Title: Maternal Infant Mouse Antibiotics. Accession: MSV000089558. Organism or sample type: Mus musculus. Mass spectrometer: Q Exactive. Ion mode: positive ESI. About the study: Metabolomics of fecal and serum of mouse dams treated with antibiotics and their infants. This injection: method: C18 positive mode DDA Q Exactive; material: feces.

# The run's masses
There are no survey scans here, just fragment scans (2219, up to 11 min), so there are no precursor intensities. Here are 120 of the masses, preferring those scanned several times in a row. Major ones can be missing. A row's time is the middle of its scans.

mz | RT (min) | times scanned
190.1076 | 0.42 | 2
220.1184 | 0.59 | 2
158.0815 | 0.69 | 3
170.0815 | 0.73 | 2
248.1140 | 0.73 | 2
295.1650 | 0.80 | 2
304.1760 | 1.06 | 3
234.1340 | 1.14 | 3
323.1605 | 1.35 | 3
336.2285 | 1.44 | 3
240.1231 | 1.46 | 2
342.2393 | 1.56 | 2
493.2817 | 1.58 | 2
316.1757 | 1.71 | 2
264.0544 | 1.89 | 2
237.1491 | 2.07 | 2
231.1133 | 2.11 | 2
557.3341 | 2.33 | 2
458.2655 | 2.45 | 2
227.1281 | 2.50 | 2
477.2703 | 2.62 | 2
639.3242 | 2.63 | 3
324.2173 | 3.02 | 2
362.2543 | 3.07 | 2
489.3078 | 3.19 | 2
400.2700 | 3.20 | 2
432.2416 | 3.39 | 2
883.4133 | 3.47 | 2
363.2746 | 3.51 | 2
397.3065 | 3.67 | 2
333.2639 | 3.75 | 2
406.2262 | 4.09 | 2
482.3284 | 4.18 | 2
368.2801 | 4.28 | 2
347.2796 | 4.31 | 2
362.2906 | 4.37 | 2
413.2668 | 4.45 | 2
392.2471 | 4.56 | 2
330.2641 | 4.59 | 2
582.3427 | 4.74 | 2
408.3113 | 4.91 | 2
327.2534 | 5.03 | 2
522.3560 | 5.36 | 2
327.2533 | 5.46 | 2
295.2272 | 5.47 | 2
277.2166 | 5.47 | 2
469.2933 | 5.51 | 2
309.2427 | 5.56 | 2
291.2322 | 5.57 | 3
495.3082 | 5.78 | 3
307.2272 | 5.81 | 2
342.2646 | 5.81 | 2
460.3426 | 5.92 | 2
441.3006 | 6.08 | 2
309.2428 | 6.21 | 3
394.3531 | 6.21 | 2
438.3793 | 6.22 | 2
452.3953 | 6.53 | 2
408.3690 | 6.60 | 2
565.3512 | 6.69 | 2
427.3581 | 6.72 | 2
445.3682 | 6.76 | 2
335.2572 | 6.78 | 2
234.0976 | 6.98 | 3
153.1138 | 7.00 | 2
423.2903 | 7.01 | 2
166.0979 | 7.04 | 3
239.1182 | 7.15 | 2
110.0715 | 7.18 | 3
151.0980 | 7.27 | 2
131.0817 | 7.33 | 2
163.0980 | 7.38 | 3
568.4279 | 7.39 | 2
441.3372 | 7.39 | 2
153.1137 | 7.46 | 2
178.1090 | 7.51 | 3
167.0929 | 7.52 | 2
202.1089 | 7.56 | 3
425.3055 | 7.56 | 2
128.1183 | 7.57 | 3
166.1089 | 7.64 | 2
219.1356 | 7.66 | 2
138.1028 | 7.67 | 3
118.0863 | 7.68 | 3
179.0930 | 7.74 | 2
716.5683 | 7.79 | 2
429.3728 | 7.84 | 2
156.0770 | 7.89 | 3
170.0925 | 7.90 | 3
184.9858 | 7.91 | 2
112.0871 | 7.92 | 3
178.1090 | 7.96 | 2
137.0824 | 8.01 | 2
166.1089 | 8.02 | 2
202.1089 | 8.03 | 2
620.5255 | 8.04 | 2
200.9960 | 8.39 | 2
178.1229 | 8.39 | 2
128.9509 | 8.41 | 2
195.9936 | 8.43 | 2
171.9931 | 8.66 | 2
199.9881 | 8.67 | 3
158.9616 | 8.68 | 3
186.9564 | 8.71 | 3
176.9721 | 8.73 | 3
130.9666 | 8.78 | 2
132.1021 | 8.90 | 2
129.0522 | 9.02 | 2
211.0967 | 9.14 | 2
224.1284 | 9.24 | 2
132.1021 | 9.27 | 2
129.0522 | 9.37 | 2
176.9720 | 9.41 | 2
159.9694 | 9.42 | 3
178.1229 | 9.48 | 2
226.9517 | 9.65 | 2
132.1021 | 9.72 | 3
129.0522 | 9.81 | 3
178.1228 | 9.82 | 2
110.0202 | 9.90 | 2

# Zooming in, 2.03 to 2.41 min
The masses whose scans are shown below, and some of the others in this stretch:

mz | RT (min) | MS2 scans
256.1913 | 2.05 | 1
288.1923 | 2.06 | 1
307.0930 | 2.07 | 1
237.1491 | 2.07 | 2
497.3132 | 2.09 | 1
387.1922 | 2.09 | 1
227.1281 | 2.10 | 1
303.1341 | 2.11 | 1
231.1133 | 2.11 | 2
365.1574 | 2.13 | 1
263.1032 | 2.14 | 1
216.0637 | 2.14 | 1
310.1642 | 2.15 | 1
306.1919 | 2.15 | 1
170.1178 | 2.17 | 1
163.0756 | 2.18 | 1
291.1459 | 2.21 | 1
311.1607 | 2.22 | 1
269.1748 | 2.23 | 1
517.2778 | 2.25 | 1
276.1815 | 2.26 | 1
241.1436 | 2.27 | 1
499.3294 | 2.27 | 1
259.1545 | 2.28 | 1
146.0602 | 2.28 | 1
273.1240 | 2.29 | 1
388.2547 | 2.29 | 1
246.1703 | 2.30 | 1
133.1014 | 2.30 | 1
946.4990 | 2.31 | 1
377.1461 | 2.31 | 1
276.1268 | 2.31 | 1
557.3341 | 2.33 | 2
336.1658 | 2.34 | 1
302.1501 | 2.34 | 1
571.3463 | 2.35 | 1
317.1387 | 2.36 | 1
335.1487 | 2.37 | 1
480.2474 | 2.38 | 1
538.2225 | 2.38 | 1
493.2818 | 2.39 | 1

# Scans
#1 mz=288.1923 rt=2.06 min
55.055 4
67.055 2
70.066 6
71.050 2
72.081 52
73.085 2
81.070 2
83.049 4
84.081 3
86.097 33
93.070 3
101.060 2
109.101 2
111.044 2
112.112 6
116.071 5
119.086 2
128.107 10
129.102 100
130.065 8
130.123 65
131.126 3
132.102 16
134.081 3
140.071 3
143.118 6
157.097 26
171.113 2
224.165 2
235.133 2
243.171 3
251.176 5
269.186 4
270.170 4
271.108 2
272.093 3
Likely formula C13H25N3O4 ([M+H]+, ion C13H26N3O4+).
Fragment ions: 157.097 = C7H13N2O2+; 143.118 = C7H15N2O+; 132.102 = C6H14NO2+; 130.123 = C7H16NO+; 130.065 = C9H8N+; 129.102 = C6H13N2O+; 128.107 = C7H14NO+; 116.071 = C5H10NO2+; 112.112 = C7H14N+; 86.097 = C5H12N+; 83.049 = C5H7O+; 72.081 = C4H10N+; 70.066 = C4H8N+; 55.055 = C4H7+

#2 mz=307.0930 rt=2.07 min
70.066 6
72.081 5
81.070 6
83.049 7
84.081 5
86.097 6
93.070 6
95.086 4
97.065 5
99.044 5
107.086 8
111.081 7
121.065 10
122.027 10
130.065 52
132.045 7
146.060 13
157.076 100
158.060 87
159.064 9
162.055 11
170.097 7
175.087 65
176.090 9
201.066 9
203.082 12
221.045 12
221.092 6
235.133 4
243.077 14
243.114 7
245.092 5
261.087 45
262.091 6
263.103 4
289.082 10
Likely formula C14H14N2O6 ([M+H]+, ion C14H15N2O6+).
Fragment ions: 289.082 = C14H13N2O5+ loss of H2O; 261.087 = C13H13N2O4+ loss of CH2O2; 245.092 = C13H13N2O3+ loss of CH2O3; 243.077 = C13H11N2O3+ loss of CH2O2 + H2O; 221.092 = C11H13N2O3+ loss of C3H2O3; 221.045 = C11H9O5+ loss of C3H6N2O; 203.082 = C11H11N2O2+; 201.066 = C11H9N2O2+; 175.087 = C10H11N2O+; 170.097 = C12H12N+; 162.055 = C9H8NO2+; 158.060 = C10H8NO+; 157.076 = C10H9N2+; 146.060 = C9H8NO+; 132.045 = C8H6NO+; 130.065 = C9H8N+; 121.065 = C8H9O+; 111.081 = C7H11O+; 107.086 = C8H11+; 99.044 = C5H7O2+; 97.065 = C6H9O+; 93.070 = C7H9+; 84.081 = C5H10N+; 83.049 = C5H7O+; 81.070 = C6H9+; 72.081 = C4H10N+; 70.066 = C4H8N+

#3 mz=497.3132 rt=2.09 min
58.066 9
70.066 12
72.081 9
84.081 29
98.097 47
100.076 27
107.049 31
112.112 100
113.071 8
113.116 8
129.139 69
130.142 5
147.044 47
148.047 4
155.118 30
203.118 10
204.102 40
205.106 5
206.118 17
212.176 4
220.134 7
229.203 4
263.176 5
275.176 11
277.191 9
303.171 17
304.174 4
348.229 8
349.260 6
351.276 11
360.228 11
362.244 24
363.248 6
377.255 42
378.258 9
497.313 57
Likely formula C28H40N4O4 ([M+H]+, ion C28H41N4O4+).
Structure candidates for C28H40N4O4 [M+H]+, most likely first: O=C1CC(c2ccc(O)cc2)NCCCNCCCCN(C(=O)CCc2ccc(O)cc2)CCCN1 (in silico) (20%); not listed (80%)
Fragment ions: 497.313 = C28H41N4O4+ precursor; 377.255 = C20H33N4O3+; 362.244 = C20H32N3O3+; 360.228 = C20H30N3O3+; 351.276 = C19H35N4O2+; 349.260 = C19H33N4O2+; 348.229 = C19H30N3O3+; 303.171 = C17H23N2O3+; 277.191 = C16H25N2O2+; 275.176 = C16H23N2O2+; 263.176 = C15H23N2O2+; 229.203 = C11H25N4O+; 220.134 = C13H18NO2+; 206.118 = C12H16NO2+; 204.102 = C12H14NO2+; 203.118 = C12H15N2O+; 155.118 = C8H15N2O+; 147.044 = C9H7O2+; 129.139 = C7H17N2+; 113.071 = C5H9N2O+; 112.112 = C7H14N+; 107.049 = C7H7O+; 100.076 = C5H10NO+; 98.097 = C6H12N+; 84.081 = C5H10N+; 72.081 = C4H10N+; 70.066 = C4H8N+; 58.066 = C3H8N+

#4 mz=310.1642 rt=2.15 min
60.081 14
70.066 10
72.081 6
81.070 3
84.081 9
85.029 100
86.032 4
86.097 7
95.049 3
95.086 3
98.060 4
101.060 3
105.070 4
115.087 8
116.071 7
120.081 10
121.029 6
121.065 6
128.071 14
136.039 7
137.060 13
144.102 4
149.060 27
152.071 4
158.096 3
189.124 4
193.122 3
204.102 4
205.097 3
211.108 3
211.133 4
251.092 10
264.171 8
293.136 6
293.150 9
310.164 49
Fragments with one fitting formula: 137.060 C8H9O2+, 128.071 C6H10NO2+, 121.065 C8H9O+, 120.081 C8H10N+, 116.071 C5H10NO2+, 115.087 C5H11N2O+, 86.097 C5H12N+, 85.029 C4H5O2+, 84.081 C5H10N+, 72.081 C4H10N+, 70.066 C4H8N+, 60.081 C3H10N+. Possible markers: 85.029 (the acylcarnitine marker). No formula scored well. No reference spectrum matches. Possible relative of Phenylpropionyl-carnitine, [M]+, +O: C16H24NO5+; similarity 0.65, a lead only.

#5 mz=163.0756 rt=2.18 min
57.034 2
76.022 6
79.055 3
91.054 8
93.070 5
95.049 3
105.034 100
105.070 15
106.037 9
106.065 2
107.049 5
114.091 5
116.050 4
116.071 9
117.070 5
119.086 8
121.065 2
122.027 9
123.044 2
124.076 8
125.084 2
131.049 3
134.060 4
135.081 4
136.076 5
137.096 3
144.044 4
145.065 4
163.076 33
Ion formula C10H11O2+; adduct and structure open.
Structure candidates for C10H10O2 [M+H]+, most likely first: Allyl benzoate, C=CCOC(=O)c1ccccc1 (15%); not listed (85%)
Fragment ions: 163.076 = C10H11O2+ precursor; 135.081 = C9H11O+ loss of CO; 119.086 = C9H11+ loss of CO2; 117.070 = C9H9+ loss of CH2O2; 107.049 = C7H7O+ loss of C3H4O; 105.070 = C8H9+ loss of C2H2O2; 105.034 = C7H5O+ loss of C3H6O; 93.070 = C7H9+ loss of C3H2O2; 91.054 = C7H7+ loss of C3H4O2

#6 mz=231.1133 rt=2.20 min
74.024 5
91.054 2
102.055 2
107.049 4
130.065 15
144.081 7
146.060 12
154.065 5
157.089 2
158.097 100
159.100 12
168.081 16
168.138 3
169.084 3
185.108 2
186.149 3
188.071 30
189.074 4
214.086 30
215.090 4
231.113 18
[M+H]+, C13H14N2O2, CC1NC(C(=O)O)Cc2c1[nH]c1ccccc21, Tetrahydroharman-3-carboxylic acid [level 2]. Compound class: Alkaloids and derivatives / Harmala alkaloids.
Fragment ions: 231.113 = C13H15N2O2+ precursor; 214.086 = C13H12NO2+ loss of NH3; 188.071 = C11H10NO2+ loss of C2H5N; 185.108 = C12H13N2+ loss of CH2O2; 168.081 = C12H10N+ loss of CH5NO2; 158.097 = C11H12N+ loss of C2H3NO2; 154.065 = C11H8N+ loss of C2H7NO2; 146.060 = C9H8NO+ loss of C4H7NO; 144.081 = C10H10N+ loss of C3H5NO2; 130.065 = C9H8N+ indolylmethyl (quinolinium); 102.055 = C4H8NO2+; 74.024 = C2H4NO2+

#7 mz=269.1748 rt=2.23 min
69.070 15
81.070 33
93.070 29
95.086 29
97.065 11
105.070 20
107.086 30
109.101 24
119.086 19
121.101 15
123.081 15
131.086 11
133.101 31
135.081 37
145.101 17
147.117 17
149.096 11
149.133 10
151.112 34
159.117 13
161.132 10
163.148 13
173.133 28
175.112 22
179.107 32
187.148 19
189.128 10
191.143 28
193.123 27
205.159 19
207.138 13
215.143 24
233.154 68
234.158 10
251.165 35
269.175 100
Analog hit: Dihydroartemisinin | CC1CCC2C(C)C(O)OC3OC4(C)CCC1C32OO4 | [M+H-H2O]+ | delta +2.0157 | +H2. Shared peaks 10, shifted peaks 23. Ion formula C15H25O4+. The link is tentative.
Fragment ions: 269.175 = C15H25O4+ precursor; 251.165 = C15H23O3+ loss of H2O; 233.154 = C15H21O2+ loss of 2 H2O; 215.143 = C15H19O+ loss of 3 H2O; 207.138 = C13H19O2+ loss of C2H6O2; 205.159 = C14H21O+ loss of CH2O2 + H2O; 193.123 = C12H17O2+ loss of C3H8O2; 191.143 = C13H19O+ loss of C2H6O3; 189.128 = C13H17O+; 187.148 = C14H19+; 175.112 = C12H15O+; 173.133 = C13H17+; 163.148 = C12H19+; 161.132 = C12H17+; 159.117 = C12H15+; 151.112 = C10H15O+; 149.133 = C11H17+; 149.096 = C10H13O+; 147.117 = C11H15+; 145.101 = C11H13+; 135.081 = C9H11O+; 133.101 = C10H13+; 131.086 = C10H11+; 123.081 = C8H11O+; 119.086 = C9H11+; 109.101 = C8H13+; 107.086 = C8H11+; 105.070 = C8H9+; 97.065 = C6H9O+; 95.086 = C7H11+; 93.070 = C7H9+; 81.070 = C6H9+; 69.070 = C5H9+

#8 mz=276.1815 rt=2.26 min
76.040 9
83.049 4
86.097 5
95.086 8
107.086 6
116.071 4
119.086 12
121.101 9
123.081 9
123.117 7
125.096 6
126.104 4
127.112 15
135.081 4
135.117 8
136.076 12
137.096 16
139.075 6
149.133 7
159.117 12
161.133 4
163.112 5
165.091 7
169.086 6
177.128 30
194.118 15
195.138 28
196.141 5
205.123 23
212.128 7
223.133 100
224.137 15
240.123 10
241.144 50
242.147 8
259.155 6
Ion formula probably C13H26NO5+.
Fragment ions: 259.155 = C13H23O5+ loss of NH3; 241.144 = C13H21O4+ loss of H2O + NH3; 223.133 = C13H19O3+ loss of 2 H2O + NH3; 212.128 = C11H18NO3+; 205.123 = C13H17O2+; 195.138 = C12H19O2+; 194.118 = C11H16NO2+; 177.128 = C12H17O+; 165.091 = C10H13O2+; 163.112 = C11H15O+; 161.133 = C12H17+; 159.117 = C12H15+; 149.133 = C11H17+; 139.075 = C8H11O2+; 137.096 = C9H13O+; 135.117 = C10H15+; 135.081 = C9H11O+; 127.112 = C8H15O+; 125.096 = C8H13O+; 123.117 = C9H15+; 123.081 = C8H11O+; 119.086 = C9H11+; 107.086 = C8H11+; 95.086 = C7H11+; 83.049 = C5H7O+

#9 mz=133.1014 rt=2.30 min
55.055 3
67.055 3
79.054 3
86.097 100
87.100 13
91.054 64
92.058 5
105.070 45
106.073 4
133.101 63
Precursor loses C2H4 to 105.070, C3H6 to 91.054. Fragments with one fitting formula: 105.070 C8H9+, 91.054 C7H7+. Possible markers: 91.054 (benzyl or tropylium). No formula scored well. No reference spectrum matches.

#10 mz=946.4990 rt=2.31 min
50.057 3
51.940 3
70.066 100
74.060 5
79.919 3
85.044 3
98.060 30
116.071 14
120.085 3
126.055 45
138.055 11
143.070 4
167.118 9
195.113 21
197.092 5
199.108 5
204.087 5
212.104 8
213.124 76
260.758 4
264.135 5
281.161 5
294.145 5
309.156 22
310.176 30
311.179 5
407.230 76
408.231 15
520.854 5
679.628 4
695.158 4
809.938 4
Fragments with one fitting formula: 167.118 C9H15N2O+, 138.055 C7H8NO2+, 126.055 C6H8NO2+, 116.071 C5H10NO2+, 98.060 C5H8NO+, 70.066 C4H8N+. Possible markers: 70.066 (proline immonium). No formula scored well. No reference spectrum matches.

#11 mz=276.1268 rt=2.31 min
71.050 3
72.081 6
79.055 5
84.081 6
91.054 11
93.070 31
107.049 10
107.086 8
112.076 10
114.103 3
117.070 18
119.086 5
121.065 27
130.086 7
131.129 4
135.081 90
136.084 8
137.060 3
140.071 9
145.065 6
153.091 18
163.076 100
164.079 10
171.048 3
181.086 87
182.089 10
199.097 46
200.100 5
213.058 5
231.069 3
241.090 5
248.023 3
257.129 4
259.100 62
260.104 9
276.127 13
Ion formula C12H22NO4S+; adduct and structure open.
Fragment ions: 276.127 = C12H22NO4S+ precursor; 259.100 = C12H19O4S+ loss of NH3; 241.090 = C12H17O3S+ loss of H2O + NH3; 213.058 = C10H13O3S+; 199.097 = C10H15O4+ loss of C2H7NS; 181.086 = C10H13O3+; 163.076 = C10H11O2+; 153.091 = C9H13O2+; 145.065 = C10H9O+; 135.081 = C9H11O+; 121.065 = C8H9O+; 119.086 = C9H11+; 117.070 = C9H9+; 107.086 = C8H11+; 107.049 = C7H7O+; 93.070 = C7H9+; 91.054 = C7H7+; 79.055 = C6H7+

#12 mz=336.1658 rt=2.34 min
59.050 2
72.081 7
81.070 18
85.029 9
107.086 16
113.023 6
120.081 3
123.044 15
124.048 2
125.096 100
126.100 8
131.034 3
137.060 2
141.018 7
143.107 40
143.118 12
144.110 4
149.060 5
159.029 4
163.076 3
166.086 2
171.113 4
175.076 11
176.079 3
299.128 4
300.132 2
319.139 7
Likely formula C14H22O8 ([M+NH4]+, ion C14H26NO8+).
Fragment ions: 319.139 = C14H23O8+ loss of NH3; 175.076 = C11H11O2+; 159.029 = C6H7O5+; 149.060 = C9H9O2+; 143.107 = C8H15O2+; 141.018 = C6H5O4+; 125.096 = C8H13O+; 123.044 = C7H7O2+; 113.023 = C5H5O3+; 107.086 = C8H11+; 85.029 = C4H5O2+; 81.070 = C6H9+

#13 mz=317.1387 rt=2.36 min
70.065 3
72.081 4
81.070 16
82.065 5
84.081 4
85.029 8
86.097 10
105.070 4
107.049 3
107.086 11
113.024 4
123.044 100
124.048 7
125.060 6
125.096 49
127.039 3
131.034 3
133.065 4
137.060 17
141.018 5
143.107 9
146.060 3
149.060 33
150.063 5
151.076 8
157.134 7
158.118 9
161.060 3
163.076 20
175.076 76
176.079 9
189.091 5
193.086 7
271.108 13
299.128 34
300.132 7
Ion formula C18H21O5+; adduct and structure open.
Fragment ions: 299.128 = C18H19O4+ loss of H2O; 193.086 = C11H13O3+; 189.091 = C12H13O2+; 175.076 = C11H11O2+; 163.076 = C10H11O2+; 151.076 = C9H11O2+; 149.060 = C9H9O2+; 143.107 = C8H15O2+; 141.018 = C6H5O4+; 137.060 = C8H9O2+; 133.065 = C9H9O+; 125.096 = C8H13O+; 125.060 = C7H9O2+; 123.044 = C7H7O2+; 113.024 = C5H5O3+; 107.086 = C8H11+; 85.029 = C4H5O2+; 81.070 = C6H9+

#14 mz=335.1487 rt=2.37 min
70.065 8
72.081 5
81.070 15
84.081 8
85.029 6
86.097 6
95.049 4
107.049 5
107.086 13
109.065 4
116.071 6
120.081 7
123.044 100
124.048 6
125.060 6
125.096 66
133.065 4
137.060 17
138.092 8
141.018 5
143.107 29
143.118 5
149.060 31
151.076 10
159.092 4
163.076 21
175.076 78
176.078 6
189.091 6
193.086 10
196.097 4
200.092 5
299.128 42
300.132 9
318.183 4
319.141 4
Likely formula C18H22O6 ([M+H]+, ion C18H23O6+).
Fragment ions: 299.128 = C18H19O4+ loss of 2 H2O; 193.086 = C11H13O3+; 189.091 = C12H13O2+; 175.076 = C11H11O2+; 163.076 = C10H11O2+; 151.076 = C9H11O2+; 149.060 = C9H9O2+; 143.107 = C8H15O2+; 141.018 = C6H5O4+; 137.060 = C8H9O2+; 133.065 = C9H9O+; 125.096 = C8H13O+; 125.060 = C7H9O2+; 123.044 = C7H7O2+; 107.086 = C8H11+; 107.049 = C7H7O+; 85.029 = C4H5O2+; 81.070 = C6H9+

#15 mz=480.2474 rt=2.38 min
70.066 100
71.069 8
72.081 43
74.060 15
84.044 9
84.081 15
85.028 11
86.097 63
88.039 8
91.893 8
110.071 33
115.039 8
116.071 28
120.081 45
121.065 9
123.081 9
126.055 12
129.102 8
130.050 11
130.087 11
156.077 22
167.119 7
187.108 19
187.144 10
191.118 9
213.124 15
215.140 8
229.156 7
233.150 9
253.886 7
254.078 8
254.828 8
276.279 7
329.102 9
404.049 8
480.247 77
Likely formula C25H35N3O5 ([M+Na]+, ion C25H35N3NaO5+). Class: Phenols. Another ion of the same compound would help confirm this.
Fragment ions: 480.247 = C25H35N3NaO5+ precursor; 254.078 = C10H12N3O5+; 233.150 = C10H21N2O4+; 229.156 = C11H21N2O3+; 215.140 = C10H19N2O3+; 213.124 = C10H17N2O3+; 191.118 = C11H15N2O+; 187.144 = C9H19N2O2+; 187.108 = C8H15N2O3+; 156.077 = C6H10N3O2+; 130.087 = C6H12NO2+; 130.050 = C5H8NO3+; 129.102 = C6H13N2O+; 126.055 = C6H8NO2+; 123.081 = C8H11O+; 121.065 = C8H9O+; 120.081 = C8H10N+; 116.071 = C5H10NO2+; 115.039 = C5H7O3+; 110.071 = C5H8N3+; 88.039 = C3H6NO2+; 86.097 = C5H12N+; 85.028 = C4H5O2+; 84.081 = C5H10N+; 84.044 = C4H6NO+; 74.060 = C3H8NO+; 72.081 = C4H10N+; 70.066 = C4H8N+

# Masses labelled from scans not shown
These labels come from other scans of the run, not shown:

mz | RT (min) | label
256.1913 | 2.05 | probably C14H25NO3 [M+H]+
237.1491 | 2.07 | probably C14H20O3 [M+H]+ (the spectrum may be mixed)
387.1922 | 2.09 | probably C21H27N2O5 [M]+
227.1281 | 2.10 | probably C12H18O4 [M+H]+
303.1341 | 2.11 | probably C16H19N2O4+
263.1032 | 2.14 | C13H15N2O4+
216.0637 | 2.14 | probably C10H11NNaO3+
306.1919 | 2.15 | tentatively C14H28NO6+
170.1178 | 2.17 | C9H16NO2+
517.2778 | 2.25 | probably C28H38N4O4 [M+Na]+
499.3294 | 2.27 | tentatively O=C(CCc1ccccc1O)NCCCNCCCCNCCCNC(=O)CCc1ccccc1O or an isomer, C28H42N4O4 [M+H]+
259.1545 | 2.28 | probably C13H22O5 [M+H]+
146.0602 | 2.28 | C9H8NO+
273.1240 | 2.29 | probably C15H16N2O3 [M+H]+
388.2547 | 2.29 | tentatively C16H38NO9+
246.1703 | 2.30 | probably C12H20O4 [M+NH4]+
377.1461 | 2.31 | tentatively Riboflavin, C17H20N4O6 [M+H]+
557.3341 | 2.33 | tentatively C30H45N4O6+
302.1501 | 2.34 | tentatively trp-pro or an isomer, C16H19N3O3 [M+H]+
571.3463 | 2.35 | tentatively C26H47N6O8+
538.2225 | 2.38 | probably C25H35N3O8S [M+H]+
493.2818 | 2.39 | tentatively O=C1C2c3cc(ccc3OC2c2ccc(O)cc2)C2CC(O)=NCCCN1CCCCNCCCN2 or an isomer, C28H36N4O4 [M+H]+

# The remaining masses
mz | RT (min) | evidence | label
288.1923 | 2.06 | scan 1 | probably C13H25N3O4 [M+H]+
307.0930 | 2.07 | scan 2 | probably C14H14N2O6 [M+H]+
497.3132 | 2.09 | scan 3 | probably C28H40N4O4 [M+H]+
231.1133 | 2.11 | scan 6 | putatively Tetrahydroharman-3-carboxylic acid, C13H14N2O2 [M+H]+
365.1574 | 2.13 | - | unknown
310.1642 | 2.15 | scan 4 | unknown
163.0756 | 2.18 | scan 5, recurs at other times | C10H11O2+ (perhaps background, or a peak's tail)
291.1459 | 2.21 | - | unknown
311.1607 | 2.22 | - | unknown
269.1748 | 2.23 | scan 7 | C15H25O4+
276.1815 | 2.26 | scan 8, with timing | probably [M+NH4]+ of the molecule that gives 259.1545 (C13H22O5)
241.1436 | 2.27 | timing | probably [M+H-H2O]+ of the molecule that gives 259.1545 (C13H22O5)
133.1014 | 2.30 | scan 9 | unknown
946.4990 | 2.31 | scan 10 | unknown
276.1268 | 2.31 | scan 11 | C12H22NO4S+
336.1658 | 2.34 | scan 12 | probably C14H22O8 [M+NH4]+
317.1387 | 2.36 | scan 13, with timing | probably [M+H-H2O]+ of the molecule that gives 335.1487 (C18H22O6)
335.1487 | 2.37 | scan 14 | probably C18H22O6 [M+H]+
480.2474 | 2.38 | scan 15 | probably C25H35N3O5 [M+Na]+

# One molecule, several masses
- At 2.28 min, 3 masses probably come from one molecule, C13H22O5: 259.1545 [M+H]+, 276.1815 [M+NH4]+ and 241.1436 [M+H-H2O]+.
- At 2.37 min, 2 masses probably come from one molecule, C18H22O6: 335.1487 [M+H]+ and 317.1387 [M+H-H2O]+.